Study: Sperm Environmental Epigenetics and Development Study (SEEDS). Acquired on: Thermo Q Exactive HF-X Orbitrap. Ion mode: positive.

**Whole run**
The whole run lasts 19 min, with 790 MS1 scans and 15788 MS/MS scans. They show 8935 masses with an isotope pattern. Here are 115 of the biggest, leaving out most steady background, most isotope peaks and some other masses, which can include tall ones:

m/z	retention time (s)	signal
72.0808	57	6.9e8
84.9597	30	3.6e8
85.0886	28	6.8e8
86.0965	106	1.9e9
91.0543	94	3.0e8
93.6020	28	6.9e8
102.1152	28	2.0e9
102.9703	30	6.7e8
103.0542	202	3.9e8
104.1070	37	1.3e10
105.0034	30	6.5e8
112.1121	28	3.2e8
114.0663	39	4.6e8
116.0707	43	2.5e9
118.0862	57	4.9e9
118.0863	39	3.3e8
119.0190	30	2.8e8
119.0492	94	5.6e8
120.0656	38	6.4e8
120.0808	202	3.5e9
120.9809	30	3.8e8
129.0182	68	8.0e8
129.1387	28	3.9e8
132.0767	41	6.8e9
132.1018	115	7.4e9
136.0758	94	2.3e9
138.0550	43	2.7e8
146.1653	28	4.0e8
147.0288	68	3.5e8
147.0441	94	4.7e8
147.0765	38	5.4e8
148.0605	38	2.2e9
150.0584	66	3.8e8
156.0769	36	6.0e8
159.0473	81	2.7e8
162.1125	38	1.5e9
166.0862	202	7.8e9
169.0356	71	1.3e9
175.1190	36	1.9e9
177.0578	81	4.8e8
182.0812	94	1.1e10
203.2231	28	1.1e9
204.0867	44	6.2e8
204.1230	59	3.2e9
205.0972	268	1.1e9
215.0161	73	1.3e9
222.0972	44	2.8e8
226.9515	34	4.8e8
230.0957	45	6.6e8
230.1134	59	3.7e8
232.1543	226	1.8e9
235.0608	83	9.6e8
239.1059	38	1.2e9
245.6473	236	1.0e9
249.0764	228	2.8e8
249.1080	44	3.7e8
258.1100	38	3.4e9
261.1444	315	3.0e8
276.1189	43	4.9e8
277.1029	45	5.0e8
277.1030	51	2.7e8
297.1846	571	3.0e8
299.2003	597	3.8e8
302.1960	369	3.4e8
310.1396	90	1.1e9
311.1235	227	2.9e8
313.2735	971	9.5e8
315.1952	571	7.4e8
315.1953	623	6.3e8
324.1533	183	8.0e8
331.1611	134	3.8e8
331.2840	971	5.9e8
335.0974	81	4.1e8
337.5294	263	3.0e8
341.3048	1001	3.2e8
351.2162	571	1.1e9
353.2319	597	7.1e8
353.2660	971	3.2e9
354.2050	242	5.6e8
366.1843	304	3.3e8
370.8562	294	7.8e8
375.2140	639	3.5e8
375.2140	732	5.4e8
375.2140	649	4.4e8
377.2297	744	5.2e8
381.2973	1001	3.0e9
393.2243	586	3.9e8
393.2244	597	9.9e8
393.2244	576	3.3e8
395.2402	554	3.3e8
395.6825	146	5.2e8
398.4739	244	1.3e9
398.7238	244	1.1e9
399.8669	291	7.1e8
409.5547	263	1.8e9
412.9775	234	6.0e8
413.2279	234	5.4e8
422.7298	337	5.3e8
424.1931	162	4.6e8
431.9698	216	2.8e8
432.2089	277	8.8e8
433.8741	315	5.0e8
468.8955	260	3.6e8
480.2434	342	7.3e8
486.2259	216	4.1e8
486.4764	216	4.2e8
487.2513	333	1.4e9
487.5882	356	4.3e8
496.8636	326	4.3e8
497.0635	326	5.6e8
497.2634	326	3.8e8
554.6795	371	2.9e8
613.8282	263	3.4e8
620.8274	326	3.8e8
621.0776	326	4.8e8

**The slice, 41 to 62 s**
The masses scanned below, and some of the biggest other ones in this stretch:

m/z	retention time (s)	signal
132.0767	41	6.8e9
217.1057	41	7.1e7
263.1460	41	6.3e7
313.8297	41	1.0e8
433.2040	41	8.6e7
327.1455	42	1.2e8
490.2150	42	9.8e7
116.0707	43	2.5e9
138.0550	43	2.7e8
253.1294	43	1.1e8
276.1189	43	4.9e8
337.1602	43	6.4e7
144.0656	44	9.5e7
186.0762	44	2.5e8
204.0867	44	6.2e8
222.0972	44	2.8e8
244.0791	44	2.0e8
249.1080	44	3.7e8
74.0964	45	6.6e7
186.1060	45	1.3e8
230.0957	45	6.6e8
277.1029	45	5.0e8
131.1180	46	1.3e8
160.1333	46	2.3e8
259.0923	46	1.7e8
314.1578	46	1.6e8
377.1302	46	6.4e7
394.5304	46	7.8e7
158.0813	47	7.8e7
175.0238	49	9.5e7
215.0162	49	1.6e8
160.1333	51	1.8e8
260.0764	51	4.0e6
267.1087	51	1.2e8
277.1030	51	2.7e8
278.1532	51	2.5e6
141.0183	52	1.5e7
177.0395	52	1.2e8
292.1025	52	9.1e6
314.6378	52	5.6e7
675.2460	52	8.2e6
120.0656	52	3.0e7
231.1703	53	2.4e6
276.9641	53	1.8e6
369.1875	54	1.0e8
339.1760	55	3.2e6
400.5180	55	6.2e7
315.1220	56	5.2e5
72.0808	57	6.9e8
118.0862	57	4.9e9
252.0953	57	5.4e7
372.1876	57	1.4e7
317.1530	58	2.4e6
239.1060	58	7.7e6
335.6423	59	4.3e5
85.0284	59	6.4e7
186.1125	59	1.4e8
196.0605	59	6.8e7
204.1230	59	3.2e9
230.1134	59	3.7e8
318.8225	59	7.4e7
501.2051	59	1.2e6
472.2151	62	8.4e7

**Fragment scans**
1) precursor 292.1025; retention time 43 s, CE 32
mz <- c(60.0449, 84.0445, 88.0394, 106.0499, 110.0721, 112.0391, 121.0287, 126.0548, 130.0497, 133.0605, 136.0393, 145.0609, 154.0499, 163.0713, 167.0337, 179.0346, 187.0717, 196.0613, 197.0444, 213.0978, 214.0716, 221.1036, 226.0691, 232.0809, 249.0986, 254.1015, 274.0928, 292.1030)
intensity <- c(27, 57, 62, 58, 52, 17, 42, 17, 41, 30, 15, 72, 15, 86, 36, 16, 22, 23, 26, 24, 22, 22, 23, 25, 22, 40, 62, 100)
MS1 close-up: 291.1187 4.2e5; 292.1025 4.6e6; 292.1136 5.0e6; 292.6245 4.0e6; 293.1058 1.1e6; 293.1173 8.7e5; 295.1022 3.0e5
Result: Mass differences fit H2O to 274.0928, C6H10O5 to 130.0497. Peaks explained: 274.0928 C11H16NO7+, 106.0499 C3H8NO3+, 88.0394 C3H6NO2+. Ion formula C11H18NO8+; adduct and structure open. The spectrum may be mixed.

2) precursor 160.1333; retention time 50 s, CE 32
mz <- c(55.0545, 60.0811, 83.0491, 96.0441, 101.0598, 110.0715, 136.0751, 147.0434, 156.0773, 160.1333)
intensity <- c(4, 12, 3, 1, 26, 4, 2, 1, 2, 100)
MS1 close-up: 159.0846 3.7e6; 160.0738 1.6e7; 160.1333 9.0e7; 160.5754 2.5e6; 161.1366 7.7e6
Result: Fragment formulas: 101.0598 C5H9O2+, 83.0491 C5H7O+, 60.0811 C3H10N+, 55.0545 C4H7+. Ion formula C8H18NO2+; adduct and structure open.

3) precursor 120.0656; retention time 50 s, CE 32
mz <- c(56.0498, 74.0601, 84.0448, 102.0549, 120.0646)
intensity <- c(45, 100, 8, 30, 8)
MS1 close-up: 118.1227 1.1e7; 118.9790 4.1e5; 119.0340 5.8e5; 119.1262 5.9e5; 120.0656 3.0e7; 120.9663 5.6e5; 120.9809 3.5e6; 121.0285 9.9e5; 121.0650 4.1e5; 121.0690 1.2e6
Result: Assigned product ions: 74.0601 C3H8NO+, 56.0498 C3H6N+. Ion formula C4H10NO3+; adduct and structure open. Class: Carboxylic acids and derivatives.

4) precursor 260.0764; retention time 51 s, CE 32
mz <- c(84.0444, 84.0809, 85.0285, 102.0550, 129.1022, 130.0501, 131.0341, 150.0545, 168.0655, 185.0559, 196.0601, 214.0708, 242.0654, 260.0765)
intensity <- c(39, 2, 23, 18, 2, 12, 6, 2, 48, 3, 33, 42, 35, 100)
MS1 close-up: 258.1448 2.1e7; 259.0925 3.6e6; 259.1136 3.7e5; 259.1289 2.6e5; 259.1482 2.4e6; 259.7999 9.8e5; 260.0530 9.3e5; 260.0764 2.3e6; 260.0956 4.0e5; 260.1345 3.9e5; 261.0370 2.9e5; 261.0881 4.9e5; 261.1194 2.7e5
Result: Mass differences fit H2O to 242.0654, CH2O2 to 214.0708, CH2O2 + H2O to 196.0601, C6H8O6 to 84.0444. Ion C10H14NO7+, likely [M+H]+ of C10H13NO7; structure open. Class: Carboxylic acids and derivatives. The spectrum may be mixed.
Structure candidates, most likely first: O=C(O)CCC(C(=O)O)N1C(=O)CCC1C(=O)O as [M+H]+ (in silico) 0.13 | 2-(1,3-dicarboxypropylamino)pentanedioic acid, O=C(O)CCC(NC(CCC(=O)O)C(=O)O)C(=O)O as [M+H-H2O]+ 0.05 | something else 0.82

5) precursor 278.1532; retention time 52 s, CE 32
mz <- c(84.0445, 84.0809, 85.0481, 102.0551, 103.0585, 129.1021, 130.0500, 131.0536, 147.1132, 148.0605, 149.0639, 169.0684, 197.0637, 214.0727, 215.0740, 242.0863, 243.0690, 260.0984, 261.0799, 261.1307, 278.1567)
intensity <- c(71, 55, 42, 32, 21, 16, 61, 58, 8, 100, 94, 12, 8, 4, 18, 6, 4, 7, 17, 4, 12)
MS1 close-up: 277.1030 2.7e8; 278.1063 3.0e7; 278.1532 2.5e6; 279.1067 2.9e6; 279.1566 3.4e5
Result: Small ions: 130.0500 C5H8NO3+, 129.1021 C6H13N2O+, 102.0551 C4H8NO2+, 84.0809 C5H10N+, 84.0445 C4H6NO+. Commonly read as 84.0809 (lysine or pipecolate immonium), 84.0445 (glutamate or glutamine fragment), though other structures fit. No confident formula. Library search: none. The spectrum may be mixed.

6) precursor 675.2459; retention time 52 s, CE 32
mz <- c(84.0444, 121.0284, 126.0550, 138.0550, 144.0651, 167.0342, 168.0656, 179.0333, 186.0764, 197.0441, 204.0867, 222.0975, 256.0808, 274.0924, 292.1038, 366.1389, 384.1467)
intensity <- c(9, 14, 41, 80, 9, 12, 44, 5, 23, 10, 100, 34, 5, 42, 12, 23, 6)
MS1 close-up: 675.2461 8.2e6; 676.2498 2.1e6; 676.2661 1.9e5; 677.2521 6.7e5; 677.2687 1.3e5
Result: Diagnostic: 204.0867 HexNAc oxonium. [M+H]+ of 3'-SLN (C25H42N2O19); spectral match. CC(=O)NC1C(O)OC(CO)C(OC2OC(CO)C(O)C(OC3(C(=O)O)CC(O)C(NC(C)=O)C(C(O)C(O)CO)O3)C2O)C1O Ambiguous: 6'-SLN (CC(=O)NC1C(O)OC(CO)C(OC2OC(COC3(C(=O)O)CC(O)C(NC(C)=O)C(C(O)C(O)CO)O3)C(O)C(O)C2O)C1O) fits too. Belongs to Organooxygen compounds.

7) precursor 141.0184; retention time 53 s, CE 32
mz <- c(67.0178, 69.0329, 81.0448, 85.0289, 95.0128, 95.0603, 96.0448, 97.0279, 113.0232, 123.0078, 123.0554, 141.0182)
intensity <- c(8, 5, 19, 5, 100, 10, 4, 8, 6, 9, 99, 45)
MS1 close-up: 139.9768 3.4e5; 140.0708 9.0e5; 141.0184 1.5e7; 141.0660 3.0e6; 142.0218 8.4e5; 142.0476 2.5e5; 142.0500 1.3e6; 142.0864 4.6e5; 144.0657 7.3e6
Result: Mass differences fit CH2O2 to 95.0128. Fragment formulas: 97.0279 C5H5O2+, 95.0128 C5H3O2+. Ion formula C6H5O4+; adduct and structure open. May be an in-source fragment.

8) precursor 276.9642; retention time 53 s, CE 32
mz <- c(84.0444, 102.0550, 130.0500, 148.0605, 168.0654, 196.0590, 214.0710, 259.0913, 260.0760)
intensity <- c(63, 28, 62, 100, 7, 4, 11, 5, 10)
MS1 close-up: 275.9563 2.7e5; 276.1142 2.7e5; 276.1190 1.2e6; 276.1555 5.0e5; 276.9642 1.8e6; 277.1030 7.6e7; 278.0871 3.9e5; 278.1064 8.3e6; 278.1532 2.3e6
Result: No confident formula. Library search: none. The spectrum may be mixed.

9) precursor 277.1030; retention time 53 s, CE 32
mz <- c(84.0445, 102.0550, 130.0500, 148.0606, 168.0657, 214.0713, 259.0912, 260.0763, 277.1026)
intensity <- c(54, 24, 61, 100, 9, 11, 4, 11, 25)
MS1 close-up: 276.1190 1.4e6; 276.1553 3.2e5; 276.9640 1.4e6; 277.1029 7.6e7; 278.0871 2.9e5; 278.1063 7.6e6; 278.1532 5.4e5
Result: [M+H]+ of .gamma.-Glutamyl-L-glutamic Acid (C10H16N2O7); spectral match. NC(CCC(=O)NC(CCC(=O)O)C(=O)O)C(=O)O. Compound class: Carboxylic acids and derivatives.

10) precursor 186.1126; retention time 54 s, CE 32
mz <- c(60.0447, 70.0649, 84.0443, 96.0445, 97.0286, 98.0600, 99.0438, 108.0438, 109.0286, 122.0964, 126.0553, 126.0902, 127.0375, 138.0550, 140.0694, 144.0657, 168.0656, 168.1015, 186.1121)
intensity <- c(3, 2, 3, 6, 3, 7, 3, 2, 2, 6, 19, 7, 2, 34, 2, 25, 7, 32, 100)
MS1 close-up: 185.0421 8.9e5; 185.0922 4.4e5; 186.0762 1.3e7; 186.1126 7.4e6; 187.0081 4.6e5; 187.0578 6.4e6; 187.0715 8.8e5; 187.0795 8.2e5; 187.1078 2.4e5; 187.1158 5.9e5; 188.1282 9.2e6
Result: Fragment formulas: 168.1015 C9H14NO2+, 144.0657 C6H10NO3+, 138.0550 C7H8NO2+, 126.0553 C6H8NO2+. Ion formula C9H16NO3+; adduct and structure open.

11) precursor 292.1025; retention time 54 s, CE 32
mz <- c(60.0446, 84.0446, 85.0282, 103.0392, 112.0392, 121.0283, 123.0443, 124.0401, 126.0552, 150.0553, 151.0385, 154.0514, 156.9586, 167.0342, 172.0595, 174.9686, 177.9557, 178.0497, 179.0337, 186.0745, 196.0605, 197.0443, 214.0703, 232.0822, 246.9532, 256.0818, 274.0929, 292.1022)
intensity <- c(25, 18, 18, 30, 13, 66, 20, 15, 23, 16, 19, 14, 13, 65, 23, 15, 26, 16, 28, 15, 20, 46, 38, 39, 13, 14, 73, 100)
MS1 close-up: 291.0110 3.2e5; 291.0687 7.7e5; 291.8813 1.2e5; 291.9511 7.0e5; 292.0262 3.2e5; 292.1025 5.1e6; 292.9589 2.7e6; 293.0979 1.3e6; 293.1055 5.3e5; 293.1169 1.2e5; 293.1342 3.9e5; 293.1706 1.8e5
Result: Fragments: 274.0929 C11H16NO7+, 121.0283 C7H5O2+. Ion formula C11H18NO8+; adduct and structure open.

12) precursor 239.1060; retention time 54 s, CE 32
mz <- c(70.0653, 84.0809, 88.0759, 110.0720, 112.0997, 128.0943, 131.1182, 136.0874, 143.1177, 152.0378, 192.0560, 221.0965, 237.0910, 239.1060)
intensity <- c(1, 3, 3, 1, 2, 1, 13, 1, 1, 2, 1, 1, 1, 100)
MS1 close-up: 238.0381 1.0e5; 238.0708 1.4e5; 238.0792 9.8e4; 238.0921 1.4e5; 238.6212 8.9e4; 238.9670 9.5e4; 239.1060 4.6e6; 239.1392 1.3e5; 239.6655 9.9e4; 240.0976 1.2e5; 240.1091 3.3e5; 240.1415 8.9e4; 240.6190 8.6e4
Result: Assigned ions: 131.1182 C6H15N2O+, 88.0759 C4H10NO+. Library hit: 4-(2-Hydroxyethyl)-1-piperazineethanesulfonic acid; C8H18N2O4S; [M+H]+; O=S(=O)([O-])CCN1CC[NH+](CCO)CC1. (Organoheterocyclic compounds > Diazinanes)

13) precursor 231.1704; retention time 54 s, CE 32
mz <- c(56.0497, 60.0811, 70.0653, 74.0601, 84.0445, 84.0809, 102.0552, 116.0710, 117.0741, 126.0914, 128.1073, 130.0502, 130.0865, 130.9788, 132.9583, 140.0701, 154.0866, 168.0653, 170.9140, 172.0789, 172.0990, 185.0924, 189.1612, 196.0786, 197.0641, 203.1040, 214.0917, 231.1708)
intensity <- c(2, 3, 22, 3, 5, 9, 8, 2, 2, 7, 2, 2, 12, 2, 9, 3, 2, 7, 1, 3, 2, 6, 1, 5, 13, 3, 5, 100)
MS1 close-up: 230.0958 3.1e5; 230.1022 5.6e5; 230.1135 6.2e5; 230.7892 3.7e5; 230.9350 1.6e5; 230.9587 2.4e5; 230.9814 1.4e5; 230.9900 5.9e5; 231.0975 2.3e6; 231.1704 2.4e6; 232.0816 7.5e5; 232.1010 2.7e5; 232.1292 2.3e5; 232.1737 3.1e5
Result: Assigned ions: 130.0865 C6H12NO2+, 102.0552 C4H8NO2+, 84.0809 C5H10N+, 70.0653 C4H8N+. Tentative composition C11H23N2O3+. The spectrum may be mixed.

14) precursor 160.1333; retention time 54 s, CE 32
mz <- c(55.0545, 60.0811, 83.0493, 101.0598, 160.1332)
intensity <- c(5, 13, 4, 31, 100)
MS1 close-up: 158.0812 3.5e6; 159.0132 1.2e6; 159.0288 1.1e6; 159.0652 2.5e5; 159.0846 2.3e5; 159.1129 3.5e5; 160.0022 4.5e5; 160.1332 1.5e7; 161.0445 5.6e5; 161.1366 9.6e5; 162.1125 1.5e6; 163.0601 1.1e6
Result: Peaks explained: 101.0598 C5H9O2+, 60.0811 C3H10N+. Ion formula C8H18NO2+; adduct and structure open.

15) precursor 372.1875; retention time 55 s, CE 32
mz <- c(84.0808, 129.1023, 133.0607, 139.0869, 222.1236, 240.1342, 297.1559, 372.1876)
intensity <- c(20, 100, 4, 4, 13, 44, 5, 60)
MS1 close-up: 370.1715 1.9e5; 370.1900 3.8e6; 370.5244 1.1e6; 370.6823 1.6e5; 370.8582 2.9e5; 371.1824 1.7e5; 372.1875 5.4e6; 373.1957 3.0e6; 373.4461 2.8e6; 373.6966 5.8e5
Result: Assigned ions: 240.1342 C11H18N3O3+, 222.1236 C11H16N3O2+, 129.1023 C6H13N2O+, 84.0808 C5H10N+. Ion C15H26N5O6+, likely [M+H]+ of C15H25N5O6; structure open. Class: Polypeptides.
Structure candidates for C15H25N5O6 [M+H]+, most likely first: NCCCCC(NC(=O)C1CCC(=O)N1)C(=O)NCC(=O)NCC(=O)O (in silico) 0.20 | something else 0.80

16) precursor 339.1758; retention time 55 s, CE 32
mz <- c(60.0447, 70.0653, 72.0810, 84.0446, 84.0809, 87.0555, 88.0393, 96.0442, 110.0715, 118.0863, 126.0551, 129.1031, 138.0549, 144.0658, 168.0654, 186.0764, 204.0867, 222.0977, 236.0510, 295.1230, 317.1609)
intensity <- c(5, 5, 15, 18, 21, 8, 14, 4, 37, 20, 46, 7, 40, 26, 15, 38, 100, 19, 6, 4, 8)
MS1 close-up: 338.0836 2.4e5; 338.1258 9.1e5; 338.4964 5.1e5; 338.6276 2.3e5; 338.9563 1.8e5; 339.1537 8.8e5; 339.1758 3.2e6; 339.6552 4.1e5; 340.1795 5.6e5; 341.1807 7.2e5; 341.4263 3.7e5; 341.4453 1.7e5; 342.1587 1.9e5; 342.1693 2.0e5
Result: Small ions: 144.0658 C6H10NO3+, 138.0549 C7H8NO2+, 126.0551 C6H8NO2+, 110.0715 C5H8N3+, 84.0809 C5H10N+. Commonly read as 110.0715 (histidine immonium), 84.0809 (lysine or pipecolate immonium), though other structures fit. No confident formula. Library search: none.

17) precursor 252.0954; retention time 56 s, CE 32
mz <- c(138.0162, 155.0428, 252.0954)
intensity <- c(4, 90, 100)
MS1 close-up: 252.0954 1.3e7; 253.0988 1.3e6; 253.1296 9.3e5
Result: Fragments: 155.0428 C4H8N2NaO3+, 138.0162 C4H5NNaO3+. [M+Na]+ of C9H15N3O4; probably prolylasparagine, NC(=O)CC(NC(=O)C1CCCN1)C(=O)O or a near isomer.

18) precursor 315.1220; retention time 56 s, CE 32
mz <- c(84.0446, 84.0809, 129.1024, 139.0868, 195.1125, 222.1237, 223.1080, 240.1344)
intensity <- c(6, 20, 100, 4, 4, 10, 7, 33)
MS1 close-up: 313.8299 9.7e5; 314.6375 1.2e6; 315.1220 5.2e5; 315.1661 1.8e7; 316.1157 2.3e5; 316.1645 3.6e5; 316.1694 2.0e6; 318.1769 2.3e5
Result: Small ions: 129.1024 C6H13N2O+, 84.0809 C5H10N+, 84.0446 C4H6NO+. Commonly read as 84.0809 (lysine or pipecolate immonium), though other structures fit. Candidate ion formulas, none certain: C13H20ClN4O3+, score 0.13. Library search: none. The spectrum may be mixed.

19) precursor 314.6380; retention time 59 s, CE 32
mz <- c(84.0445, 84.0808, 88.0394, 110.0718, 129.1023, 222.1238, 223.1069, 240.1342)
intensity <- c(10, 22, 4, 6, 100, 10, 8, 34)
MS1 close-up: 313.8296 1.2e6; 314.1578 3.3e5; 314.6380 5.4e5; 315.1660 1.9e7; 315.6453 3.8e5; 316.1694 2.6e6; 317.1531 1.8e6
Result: Small ions: 84.0808 C5H10N+, 84.0445 C4H6NO+. Commonly read as 84.0808 (lysine or pipecolate immonium), though other structures fit. No confident formula. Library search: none. The spectrum may be mixed.

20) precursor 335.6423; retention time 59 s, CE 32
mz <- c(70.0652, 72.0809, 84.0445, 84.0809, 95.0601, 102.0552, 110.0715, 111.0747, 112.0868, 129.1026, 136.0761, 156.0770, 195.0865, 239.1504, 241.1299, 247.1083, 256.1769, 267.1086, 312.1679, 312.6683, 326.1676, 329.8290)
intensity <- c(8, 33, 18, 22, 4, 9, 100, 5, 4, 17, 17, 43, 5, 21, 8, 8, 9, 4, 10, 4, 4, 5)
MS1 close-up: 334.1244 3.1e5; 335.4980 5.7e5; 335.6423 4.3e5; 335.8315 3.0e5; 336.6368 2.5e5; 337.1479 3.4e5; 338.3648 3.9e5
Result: Small ions: 129.1026 C6H13N2O+, 110.0715 C5H8N3+, 84.0809 C5H10N+, 84.0445 C4H6NO+, 72.0809 C4H10N+. Commonly read as 110.0715 (histidine immonium), 84.0809 (lysine or pipecolate immonium), 84.0445 (glutamate or glutamine fragment), though other structures fit. No confident formula. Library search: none. The spectrum may be mixed.

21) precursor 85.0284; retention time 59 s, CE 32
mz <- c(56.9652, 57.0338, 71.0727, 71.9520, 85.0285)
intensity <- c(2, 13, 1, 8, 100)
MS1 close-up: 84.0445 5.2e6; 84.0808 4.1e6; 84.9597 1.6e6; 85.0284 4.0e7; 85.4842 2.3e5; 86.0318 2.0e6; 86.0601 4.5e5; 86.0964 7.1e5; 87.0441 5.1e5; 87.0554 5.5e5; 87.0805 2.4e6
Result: Mass differences fit CO to 57.0338. Ion C4H5O2+, likely [M+H]+ of C4H4O2; structure open. A better scan would help confirm this.

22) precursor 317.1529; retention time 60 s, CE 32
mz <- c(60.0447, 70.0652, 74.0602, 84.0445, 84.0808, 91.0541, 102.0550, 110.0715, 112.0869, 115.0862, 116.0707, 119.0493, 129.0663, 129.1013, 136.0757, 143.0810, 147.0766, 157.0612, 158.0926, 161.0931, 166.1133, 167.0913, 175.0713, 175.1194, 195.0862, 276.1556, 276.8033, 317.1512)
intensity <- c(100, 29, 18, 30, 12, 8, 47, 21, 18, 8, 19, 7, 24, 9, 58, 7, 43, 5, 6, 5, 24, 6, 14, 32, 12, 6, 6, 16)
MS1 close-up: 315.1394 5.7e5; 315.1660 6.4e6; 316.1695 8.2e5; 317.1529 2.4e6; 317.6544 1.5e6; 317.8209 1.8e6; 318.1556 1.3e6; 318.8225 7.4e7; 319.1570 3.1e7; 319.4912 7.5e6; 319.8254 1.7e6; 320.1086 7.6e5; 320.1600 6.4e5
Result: Small ions: 147.0766 C5H11N2O3+, 136.0757 C8H10NO+, 102.0550 C4H8NO2+, 84.0445 C4H6NO+, 60.0447 C2H6NO+. Commonly read as 136.0757 (tyrosine immonium), 84.0445 (glutamate or glutamine fragment), though other structures fit. No confident formula. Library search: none. The spectrum may be mixed.

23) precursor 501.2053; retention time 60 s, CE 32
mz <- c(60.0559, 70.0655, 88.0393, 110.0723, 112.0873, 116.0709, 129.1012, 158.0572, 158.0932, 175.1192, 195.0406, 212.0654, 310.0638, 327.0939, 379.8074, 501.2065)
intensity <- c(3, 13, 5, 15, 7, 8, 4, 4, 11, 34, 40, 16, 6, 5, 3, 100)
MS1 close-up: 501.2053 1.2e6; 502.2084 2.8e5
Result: Small ions: 116.0709 C5H10NO2+, 112.0873 C5H10N3+, 88.0393 C3H6NO2+, 70.0655 C4H8N+. Commonly read as 70.0655 (proline immonium), though other structures fit. No confident formula. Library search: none.

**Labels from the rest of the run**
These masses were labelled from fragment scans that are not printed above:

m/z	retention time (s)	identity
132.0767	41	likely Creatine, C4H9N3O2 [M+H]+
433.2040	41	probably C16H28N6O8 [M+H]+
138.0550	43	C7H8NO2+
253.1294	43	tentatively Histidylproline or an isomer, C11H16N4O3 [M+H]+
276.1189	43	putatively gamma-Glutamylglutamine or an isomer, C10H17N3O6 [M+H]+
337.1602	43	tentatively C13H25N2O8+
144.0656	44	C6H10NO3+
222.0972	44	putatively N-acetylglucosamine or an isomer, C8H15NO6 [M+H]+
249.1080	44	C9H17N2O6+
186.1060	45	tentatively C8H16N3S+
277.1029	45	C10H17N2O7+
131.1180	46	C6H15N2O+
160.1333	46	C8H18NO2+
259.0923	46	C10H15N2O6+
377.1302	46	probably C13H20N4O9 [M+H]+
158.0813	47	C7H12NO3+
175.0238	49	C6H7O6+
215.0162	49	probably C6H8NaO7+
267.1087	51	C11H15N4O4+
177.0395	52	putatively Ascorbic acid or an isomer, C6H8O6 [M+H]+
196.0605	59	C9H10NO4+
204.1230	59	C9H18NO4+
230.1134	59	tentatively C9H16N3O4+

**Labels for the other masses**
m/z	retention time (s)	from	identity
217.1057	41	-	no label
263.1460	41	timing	probably [2M+H]+ of the molecule that gives 132.0767 (likely Creatine)
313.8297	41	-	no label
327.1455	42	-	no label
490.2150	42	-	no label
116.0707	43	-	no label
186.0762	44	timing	probably [M+H-2H2O]+ of the molecule that gives 222.0972 (putatively N-acetylglucosamine or an isomer)
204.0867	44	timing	probably [M+H-H2O]+ of the molecule that gives 222.0972 (putatively N-acetylglucosamine or an isomer)
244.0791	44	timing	probably [M+Na]+ of the molecule that gives 222.0972 (putatively N-acetylglucosamine or an isomer)
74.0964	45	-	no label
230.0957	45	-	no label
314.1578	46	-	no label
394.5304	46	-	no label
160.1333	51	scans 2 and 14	C8H18NO2+
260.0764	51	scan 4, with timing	probably [M+H-NH3]+ of the molecule that gives 277.1030 (putatively .gamma.-Glutamyl-L-glutamic Acid)
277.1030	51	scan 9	putatively .gamma.-Glutamyl-L-glutamic Acid, C10H16N2O7 [M+H]+
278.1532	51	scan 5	no label
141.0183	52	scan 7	probably C6H5O4+
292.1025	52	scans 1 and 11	C11H18NO8+ (the spectrum may be mixed)
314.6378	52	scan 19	no label
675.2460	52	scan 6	putatively 3'-SLN or an isomer, C25H42N2O19 [M+H]+
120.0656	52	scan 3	C4H10NO3+
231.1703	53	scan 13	tentatively C11H23N2O3+ (the spectrum may be mixed)
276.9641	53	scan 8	no label
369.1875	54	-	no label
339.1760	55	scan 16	no label
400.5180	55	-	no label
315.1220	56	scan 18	no label
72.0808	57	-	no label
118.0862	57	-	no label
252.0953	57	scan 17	likely prolylasparagine or an isomer, C9H15N3O4 [M+Na]+
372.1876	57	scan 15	probably C15H25N5O6 [M+H]+
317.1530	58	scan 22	no label
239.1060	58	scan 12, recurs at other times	putatively 4-(2-Hydroxyethyl)-1-piperazineethanesulfonic acid, C8H18N2O4S [M+H]+, usually a lab contaminant (perhaps background, or a peak's tail)
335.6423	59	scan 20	no label
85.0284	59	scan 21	probably C4H4O2 [M+H]+
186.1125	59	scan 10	C9H16NO3+
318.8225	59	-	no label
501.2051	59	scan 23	no label
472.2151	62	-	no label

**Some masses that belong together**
- At 41 s, 2 masses probably come from one molecule, likely Creatine (C4H9N3O2): 132.0767 [M+H]+ and 263.1460 [2M+H]+.
- At 44 s, 4 masses probably come from one molecule, putatively N-acetylglucosamine or an isomer (C8H15NO6): 222.0972 [M+H]+, 244.0791 [M+Na]+, 204.0867 [M+H-H2O]+ and 186.0762 [M+H-2H2O]+.
- At 51 s, 2 masses probably come from one molecule, putatively .gamma.-Glutamyl-L-glutamic Acid (C10H16N2O7): 277.1030 [M+H]+ and 260.0764 [M+H-NH3]+.